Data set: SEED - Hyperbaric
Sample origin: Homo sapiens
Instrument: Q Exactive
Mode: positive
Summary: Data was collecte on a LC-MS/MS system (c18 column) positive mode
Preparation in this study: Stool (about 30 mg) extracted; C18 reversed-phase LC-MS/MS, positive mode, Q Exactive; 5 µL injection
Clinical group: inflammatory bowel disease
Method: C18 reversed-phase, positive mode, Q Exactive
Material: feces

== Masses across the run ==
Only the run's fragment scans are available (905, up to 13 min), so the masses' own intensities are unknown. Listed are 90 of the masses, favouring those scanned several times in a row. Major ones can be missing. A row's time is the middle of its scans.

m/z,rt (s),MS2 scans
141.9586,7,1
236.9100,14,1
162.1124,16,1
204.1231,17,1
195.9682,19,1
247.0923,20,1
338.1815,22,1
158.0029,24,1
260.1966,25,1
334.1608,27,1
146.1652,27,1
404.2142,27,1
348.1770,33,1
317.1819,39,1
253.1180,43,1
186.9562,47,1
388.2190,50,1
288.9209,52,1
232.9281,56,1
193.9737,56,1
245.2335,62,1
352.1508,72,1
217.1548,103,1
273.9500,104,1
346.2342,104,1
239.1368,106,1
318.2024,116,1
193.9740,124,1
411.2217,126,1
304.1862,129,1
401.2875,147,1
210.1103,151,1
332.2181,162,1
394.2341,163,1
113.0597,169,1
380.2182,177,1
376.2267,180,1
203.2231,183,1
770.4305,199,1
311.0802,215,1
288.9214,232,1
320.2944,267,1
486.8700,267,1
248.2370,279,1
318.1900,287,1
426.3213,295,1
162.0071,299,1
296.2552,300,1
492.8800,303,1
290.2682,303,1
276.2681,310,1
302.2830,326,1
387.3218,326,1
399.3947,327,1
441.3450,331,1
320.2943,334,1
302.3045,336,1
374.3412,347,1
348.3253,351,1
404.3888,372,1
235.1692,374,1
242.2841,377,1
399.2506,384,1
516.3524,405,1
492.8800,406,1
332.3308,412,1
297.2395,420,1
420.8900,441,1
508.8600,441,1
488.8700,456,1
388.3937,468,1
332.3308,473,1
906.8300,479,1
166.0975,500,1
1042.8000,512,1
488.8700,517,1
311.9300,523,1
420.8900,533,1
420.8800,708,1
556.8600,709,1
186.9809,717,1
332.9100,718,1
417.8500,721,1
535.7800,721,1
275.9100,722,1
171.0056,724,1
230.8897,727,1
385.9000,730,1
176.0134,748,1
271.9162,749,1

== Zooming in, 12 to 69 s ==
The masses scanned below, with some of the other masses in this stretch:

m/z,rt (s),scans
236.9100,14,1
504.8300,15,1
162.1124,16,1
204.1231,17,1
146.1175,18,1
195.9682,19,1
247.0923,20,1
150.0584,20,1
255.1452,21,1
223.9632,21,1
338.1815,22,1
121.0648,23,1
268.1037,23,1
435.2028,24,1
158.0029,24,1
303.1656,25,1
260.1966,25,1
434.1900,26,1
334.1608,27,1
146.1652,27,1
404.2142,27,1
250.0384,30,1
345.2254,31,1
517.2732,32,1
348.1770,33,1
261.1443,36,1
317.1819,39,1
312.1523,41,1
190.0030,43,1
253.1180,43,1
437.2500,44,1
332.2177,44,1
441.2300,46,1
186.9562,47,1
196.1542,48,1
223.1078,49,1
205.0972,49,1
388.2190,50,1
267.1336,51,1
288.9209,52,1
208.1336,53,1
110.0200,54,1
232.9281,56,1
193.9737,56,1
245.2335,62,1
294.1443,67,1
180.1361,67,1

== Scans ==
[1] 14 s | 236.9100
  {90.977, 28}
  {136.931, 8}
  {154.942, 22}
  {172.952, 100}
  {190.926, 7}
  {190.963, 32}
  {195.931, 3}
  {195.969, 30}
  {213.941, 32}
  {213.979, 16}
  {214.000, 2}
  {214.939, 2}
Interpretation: Likely inorganic or metal-containing ion. (p = 0.80)

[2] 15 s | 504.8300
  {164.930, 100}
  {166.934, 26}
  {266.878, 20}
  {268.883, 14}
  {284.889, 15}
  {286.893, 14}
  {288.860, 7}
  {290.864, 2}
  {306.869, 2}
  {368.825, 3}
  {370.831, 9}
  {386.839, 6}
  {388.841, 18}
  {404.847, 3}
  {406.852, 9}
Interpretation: Likely inorganic or metal-containing ion. (p = 0.65)

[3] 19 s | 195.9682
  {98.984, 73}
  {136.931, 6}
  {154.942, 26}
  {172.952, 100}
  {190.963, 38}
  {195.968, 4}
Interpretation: Likely inorganic or metal-containing ion. (p = 0.80)

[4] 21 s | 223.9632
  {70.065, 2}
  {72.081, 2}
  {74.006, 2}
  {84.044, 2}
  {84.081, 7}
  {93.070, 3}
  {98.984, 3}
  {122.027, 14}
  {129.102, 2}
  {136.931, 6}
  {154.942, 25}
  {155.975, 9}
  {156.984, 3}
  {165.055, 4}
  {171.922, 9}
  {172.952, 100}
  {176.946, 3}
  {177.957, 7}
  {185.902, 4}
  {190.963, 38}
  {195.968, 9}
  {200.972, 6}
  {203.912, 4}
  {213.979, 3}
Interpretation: Likely inorganic or metal-containing ion. (p = 0.80)

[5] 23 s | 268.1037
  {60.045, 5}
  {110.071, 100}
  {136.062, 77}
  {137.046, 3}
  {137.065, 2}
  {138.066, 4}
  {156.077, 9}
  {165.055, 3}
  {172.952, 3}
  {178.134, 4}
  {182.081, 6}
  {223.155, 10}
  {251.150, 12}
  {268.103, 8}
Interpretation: Ion C10H14N5O4+, likely [M+H]+ of C10H13N5O4; structure open. This scan alone may not settle the call. (p = 0.80).
Peaks:
60.045 C2H6NO+
110.071 C5H8N3+
136.062 C5H6N5+
156.077 C6H10N3O2+
268.103 C10H14N5O4+ precursor
Ranked candidates for C10H13N5O4 [M+H]+:
2'-Deoxyguanosine, N=c1nc(O)c2ncn(C3CC(O)C(CO)O3)c2[nH]1 25%
something else 75%

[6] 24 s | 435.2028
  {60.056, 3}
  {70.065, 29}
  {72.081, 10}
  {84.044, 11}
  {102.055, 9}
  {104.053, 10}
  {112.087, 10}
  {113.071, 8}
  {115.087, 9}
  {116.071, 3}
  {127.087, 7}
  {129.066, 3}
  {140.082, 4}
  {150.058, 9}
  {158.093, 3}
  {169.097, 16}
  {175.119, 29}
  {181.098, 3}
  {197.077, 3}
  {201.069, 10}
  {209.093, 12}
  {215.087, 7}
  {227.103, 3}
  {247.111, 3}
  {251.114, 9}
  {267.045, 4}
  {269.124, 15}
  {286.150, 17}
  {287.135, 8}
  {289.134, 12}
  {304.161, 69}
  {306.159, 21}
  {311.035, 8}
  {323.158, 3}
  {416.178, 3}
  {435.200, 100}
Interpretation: [M+H]+ of C16H30N6O6S; a weak lead is Glu-Arg-Met, CSCCC(NC(=O)C(CCCN=C(N)N)NC(=O)C(N)CCC(=O)O)C(=O)O or something close to it. (p = 0.54). Class: Polypeptides.
Peaks:
70.065 C4H8N+
72.081 C4H10N+
84.044 C4H6NO+
102.055 C4H8NO2+
104.053 C4H10NS+
112.087 C5H10N3+
113.071 C5H9N2O+
115.087 C5H11N2O+
116.071 C5H10NO2+
127.087 C6H11N2O+
129.066 C5H9N2O2+
140.082 C6H10N3O+
150.058 C5H12NO2S+
158.093 C6H12N3O2+
169.097 C8H13N2O2+
175.119 C6H15N4O2+
181.098 C9H13N2O2+
197.077 C5H13N2O6+
209.093 C10H13N2O3+
227.103 C10H15N2O4+
251.114 C11H15N4O3+
269.124 C11H17N4O4+
287.135 C11H19N4O5+
289.134 C11H21N4O3S+
304.161 C11H22N5O5+
306.159 C11H24N5O3S+
435.200 C16H31N6O6S+ precursor

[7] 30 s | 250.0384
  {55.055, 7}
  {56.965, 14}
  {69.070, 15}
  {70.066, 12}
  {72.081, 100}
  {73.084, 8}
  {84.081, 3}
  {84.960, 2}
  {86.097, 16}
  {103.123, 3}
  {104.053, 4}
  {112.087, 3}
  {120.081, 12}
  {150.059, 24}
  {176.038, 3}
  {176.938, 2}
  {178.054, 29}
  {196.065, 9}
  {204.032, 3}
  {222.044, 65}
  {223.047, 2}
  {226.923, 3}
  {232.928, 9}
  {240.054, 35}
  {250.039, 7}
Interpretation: Losses from the precursor: CO to 222.044.

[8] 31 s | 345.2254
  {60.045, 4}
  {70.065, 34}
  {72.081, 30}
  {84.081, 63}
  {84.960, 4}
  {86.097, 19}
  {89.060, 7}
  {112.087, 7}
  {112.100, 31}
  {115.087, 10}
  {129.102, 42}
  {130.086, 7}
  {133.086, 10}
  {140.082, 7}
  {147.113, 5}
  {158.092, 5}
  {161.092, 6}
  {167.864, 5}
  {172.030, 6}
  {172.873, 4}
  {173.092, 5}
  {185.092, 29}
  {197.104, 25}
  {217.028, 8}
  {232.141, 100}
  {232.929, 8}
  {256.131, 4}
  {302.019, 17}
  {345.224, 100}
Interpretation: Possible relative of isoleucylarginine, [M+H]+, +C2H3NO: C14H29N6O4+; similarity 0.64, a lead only.

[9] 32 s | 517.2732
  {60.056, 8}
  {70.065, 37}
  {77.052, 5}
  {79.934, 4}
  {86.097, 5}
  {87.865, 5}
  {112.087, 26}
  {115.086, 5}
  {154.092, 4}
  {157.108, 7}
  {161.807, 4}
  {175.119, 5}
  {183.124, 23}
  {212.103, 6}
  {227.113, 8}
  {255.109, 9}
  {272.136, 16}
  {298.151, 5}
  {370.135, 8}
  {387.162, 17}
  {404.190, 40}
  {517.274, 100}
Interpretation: Ion formula probably C22H42N2NaO10+. Another ion of the same compound would help confirm this. (p = 0.56).
Peaks:
70.065 C4H8N+
86.097 C5H12N+
115.086 C5H11N2O+
227.113 C8H19O7+
387.162 C16H28NaO9+
404.190 C16H31NNaO9+
517.274 C22H42N2NaO10+ precursor

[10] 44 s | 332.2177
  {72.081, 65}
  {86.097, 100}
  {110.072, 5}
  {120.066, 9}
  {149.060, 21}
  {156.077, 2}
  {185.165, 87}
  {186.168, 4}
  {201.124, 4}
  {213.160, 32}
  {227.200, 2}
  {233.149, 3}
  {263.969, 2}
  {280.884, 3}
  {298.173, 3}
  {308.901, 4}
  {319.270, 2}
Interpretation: Ion C15H30N3O5+, likely [M+H]+ of C15H29N3O5; structure open. (p = 0.96).
Peaks:
72.081 C4H10N+
86.097 C5H12N+
110.072 C5H8N3+
120.066 C4H10NO3+
149.060 C9H9O2+
185.165 C10H21N2O+
201.124 C9H17N2O3+
213.160 C11H21N2O2+
Ranked candidates for C15H29N3O5 [M+H]+:
Leu-Val-Thr, CC(C)CC(N)C(=O)NC(C(=O)NC(C(=O)O)C(C)O)C(C)C 9%
Ile-Val-Thr, CCC(C)C(N)C(=O)NC(C(=O)NC(C(=O)O)C(C)O)C(C)C 3%
something else 88%

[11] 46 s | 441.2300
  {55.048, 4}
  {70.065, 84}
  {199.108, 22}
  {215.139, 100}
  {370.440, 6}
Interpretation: Ranked ion formulas (unconfirmed): C25H34N2O3P+, score 0.13.

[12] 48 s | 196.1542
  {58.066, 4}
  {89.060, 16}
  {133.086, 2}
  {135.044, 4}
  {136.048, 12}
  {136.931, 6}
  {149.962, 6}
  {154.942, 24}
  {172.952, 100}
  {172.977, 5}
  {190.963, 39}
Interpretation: Ion formula probably C8H22NO4+. The call may need more than this one scan. Much of the strong signal is not assigned to this ion.

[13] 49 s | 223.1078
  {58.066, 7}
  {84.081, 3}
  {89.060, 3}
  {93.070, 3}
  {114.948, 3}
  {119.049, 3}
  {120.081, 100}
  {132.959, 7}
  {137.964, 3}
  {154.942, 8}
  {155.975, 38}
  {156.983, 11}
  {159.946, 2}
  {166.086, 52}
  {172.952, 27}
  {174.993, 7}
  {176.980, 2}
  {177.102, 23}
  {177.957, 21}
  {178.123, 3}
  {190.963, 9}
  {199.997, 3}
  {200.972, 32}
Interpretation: [M+H]+ of C11H14N2O3; probably Glycyl-phenylalanine, NCC(=O)NC(Cc1ccccc1)C(=O)O or a near isomer. (p = 0.85). Class: Carboxylic acids and derivatives.
Peaks:
58.066 C3H8N+
120.081 C8H10N+
166.086 C9H12NO2+ (loss of C2H3NO)
177.102 C10H13N2O+ (loss of CH2O2)

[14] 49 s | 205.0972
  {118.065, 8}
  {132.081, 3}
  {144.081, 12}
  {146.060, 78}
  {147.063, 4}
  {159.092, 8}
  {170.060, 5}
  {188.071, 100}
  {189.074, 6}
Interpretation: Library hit: Tryptophan; C11H12N2O2; [M+H]+; NC(Cc1c[nH]c2ccccc12)C(=O)O. Ambiguous: O=C(O)CNCc1c[nH]c2ccccc12 fits too.
Peaks:
118.065 C8H8N+ (loss of C3H5NO2)
132.081 C9H10N+ (loss of C2H3NO2)
144.081 C10H10N+ (loss of CH3NO2)
146.060 C9H8NO+ (loss of C2H5NO)
159.092 C10H11N2+ (loss of CH2O2)
170.060 C11H8NO+ (loss of H2O + NH3)
188.071 C11H10NO2+ (loss of NH3)

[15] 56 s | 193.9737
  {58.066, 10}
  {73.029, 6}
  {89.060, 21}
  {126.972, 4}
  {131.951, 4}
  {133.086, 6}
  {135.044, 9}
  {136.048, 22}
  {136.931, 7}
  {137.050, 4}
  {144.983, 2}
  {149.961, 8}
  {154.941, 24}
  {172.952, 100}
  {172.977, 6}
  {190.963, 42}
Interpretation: Likely inorganic or metal-containing ion. (p = 0.80)

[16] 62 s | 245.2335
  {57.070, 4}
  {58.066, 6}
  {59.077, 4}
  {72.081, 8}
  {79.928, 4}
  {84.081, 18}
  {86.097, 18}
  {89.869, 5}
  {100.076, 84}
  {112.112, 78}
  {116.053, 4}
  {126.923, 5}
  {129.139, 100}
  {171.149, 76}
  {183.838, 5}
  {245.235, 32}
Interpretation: Neutral formula C12H28N4O ([M+H]+); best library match N1-acetylspermine, SMILES CC(O)=NCCCNCCCCNCCCN. Regioisomers cannot be ruled out by MS2.
Peaks:
58.066 C3H8N+
72.081 C4H10N+
84.081 C5H10N+
100.076 C5H10NO+ (piece *CCCN=C(C)O)
112.112 C7H14N+
129.139 C7H17N2+ (piece *CCCCNCCCN)
171.149 C9H19N2O+ (piece *CCCCNCCCN=C(C)O)
245.235 C12H29N4O+ precursor

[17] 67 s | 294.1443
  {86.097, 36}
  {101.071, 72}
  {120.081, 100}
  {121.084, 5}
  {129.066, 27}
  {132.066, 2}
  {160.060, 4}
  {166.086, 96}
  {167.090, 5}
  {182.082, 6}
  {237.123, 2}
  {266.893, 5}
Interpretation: Ion C14H20N3O4+, likely [M+H]+ of C14H19N3O4; structure open. (p = 1.00).
Peaks:
86.097 C5H12N+
101.071 C4H9N2O+
120.081 C8H10N+
129.066 C5H9N2O2+
160.060 C6H10NO4+
166.086 C9H12NO2+
182.082 C9H12NO3+

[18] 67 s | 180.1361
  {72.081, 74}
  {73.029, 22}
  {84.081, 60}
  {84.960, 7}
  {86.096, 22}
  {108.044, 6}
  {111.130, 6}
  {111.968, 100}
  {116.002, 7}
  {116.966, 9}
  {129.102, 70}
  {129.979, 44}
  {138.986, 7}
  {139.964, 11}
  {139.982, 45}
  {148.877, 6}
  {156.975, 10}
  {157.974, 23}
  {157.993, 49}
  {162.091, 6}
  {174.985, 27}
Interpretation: Ion formula probably C11H18NO+. Much of the strong signal is not assigned to this ion.

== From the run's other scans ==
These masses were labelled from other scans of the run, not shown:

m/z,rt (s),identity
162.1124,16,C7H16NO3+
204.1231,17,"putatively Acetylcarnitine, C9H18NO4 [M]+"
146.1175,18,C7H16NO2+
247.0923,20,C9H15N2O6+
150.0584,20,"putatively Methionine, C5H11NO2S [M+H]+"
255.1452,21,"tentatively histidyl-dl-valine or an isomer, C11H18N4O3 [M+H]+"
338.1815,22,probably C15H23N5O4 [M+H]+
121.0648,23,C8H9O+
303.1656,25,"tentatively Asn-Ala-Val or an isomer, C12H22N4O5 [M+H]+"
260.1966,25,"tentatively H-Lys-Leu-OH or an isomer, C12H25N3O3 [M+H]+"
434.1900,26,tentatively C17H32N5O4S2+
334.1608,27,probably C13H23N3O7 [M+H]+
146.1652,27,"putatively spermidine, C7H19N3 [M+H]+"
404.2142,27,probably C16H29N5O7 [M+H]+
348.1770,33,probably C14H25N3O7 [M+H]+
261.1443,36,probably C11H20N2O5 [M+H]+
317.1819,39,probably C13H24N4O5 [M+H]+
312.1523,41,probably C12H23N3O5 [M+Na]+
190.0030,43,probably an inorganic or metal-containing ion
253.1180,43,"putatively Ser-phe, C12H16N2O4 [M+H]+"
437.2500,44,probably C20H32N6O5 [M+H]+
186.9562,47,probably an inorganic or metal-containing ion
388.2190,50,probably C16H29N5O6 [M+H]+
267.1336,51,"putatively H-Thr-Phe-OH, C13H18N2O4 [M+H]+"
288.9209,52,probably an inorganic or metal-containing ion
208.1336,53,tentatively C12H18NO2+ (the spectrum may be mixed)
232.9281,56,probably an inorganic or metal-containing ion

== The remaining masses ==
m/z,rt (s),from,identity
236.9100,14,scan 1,probably an inorganic or metal-containing ion
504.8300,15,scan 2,probably an inorganic or metal-containing ion
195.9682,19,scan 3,probably an inorganic or metal-containing ion
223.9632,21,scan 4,probably an inorganic or metal-containing ion
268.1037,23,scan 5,probably C10H13N5O4 [M+H]+
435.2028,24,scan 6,"tentatively Glu-Arg-Met or an isomer, C16H30N6O6S [M+H]+"
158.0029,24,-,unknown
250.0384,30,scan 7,unknown
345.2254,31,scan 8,unknown
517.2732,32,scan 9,tentatively C22H42N2NaO10+
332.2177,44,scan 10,probably C15H29N3O5 [M+H]+
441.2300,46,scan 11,unknown
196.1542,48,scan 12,tentatively C8H22NO4+ (the spectrum may be mixed)
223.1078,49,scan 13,"likely Glycyl-phenylalanine or an isomer, C11H14N2O3 [M+H]+"
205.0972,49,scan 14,"putatively Tryptophan or an isomer, C11H12N2O2 [M+H]+"
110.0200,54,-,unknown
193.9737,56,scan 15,probably an inorganic or metal-containing ion
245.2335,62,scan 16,"putatively N1-acetylspermine, C12H28N4O [M+H]+"
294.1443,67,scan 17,probably C14H19N3O4 [M+H]+
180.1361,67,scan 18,tentatively C11H18NO+ (the spectrum may be mixed)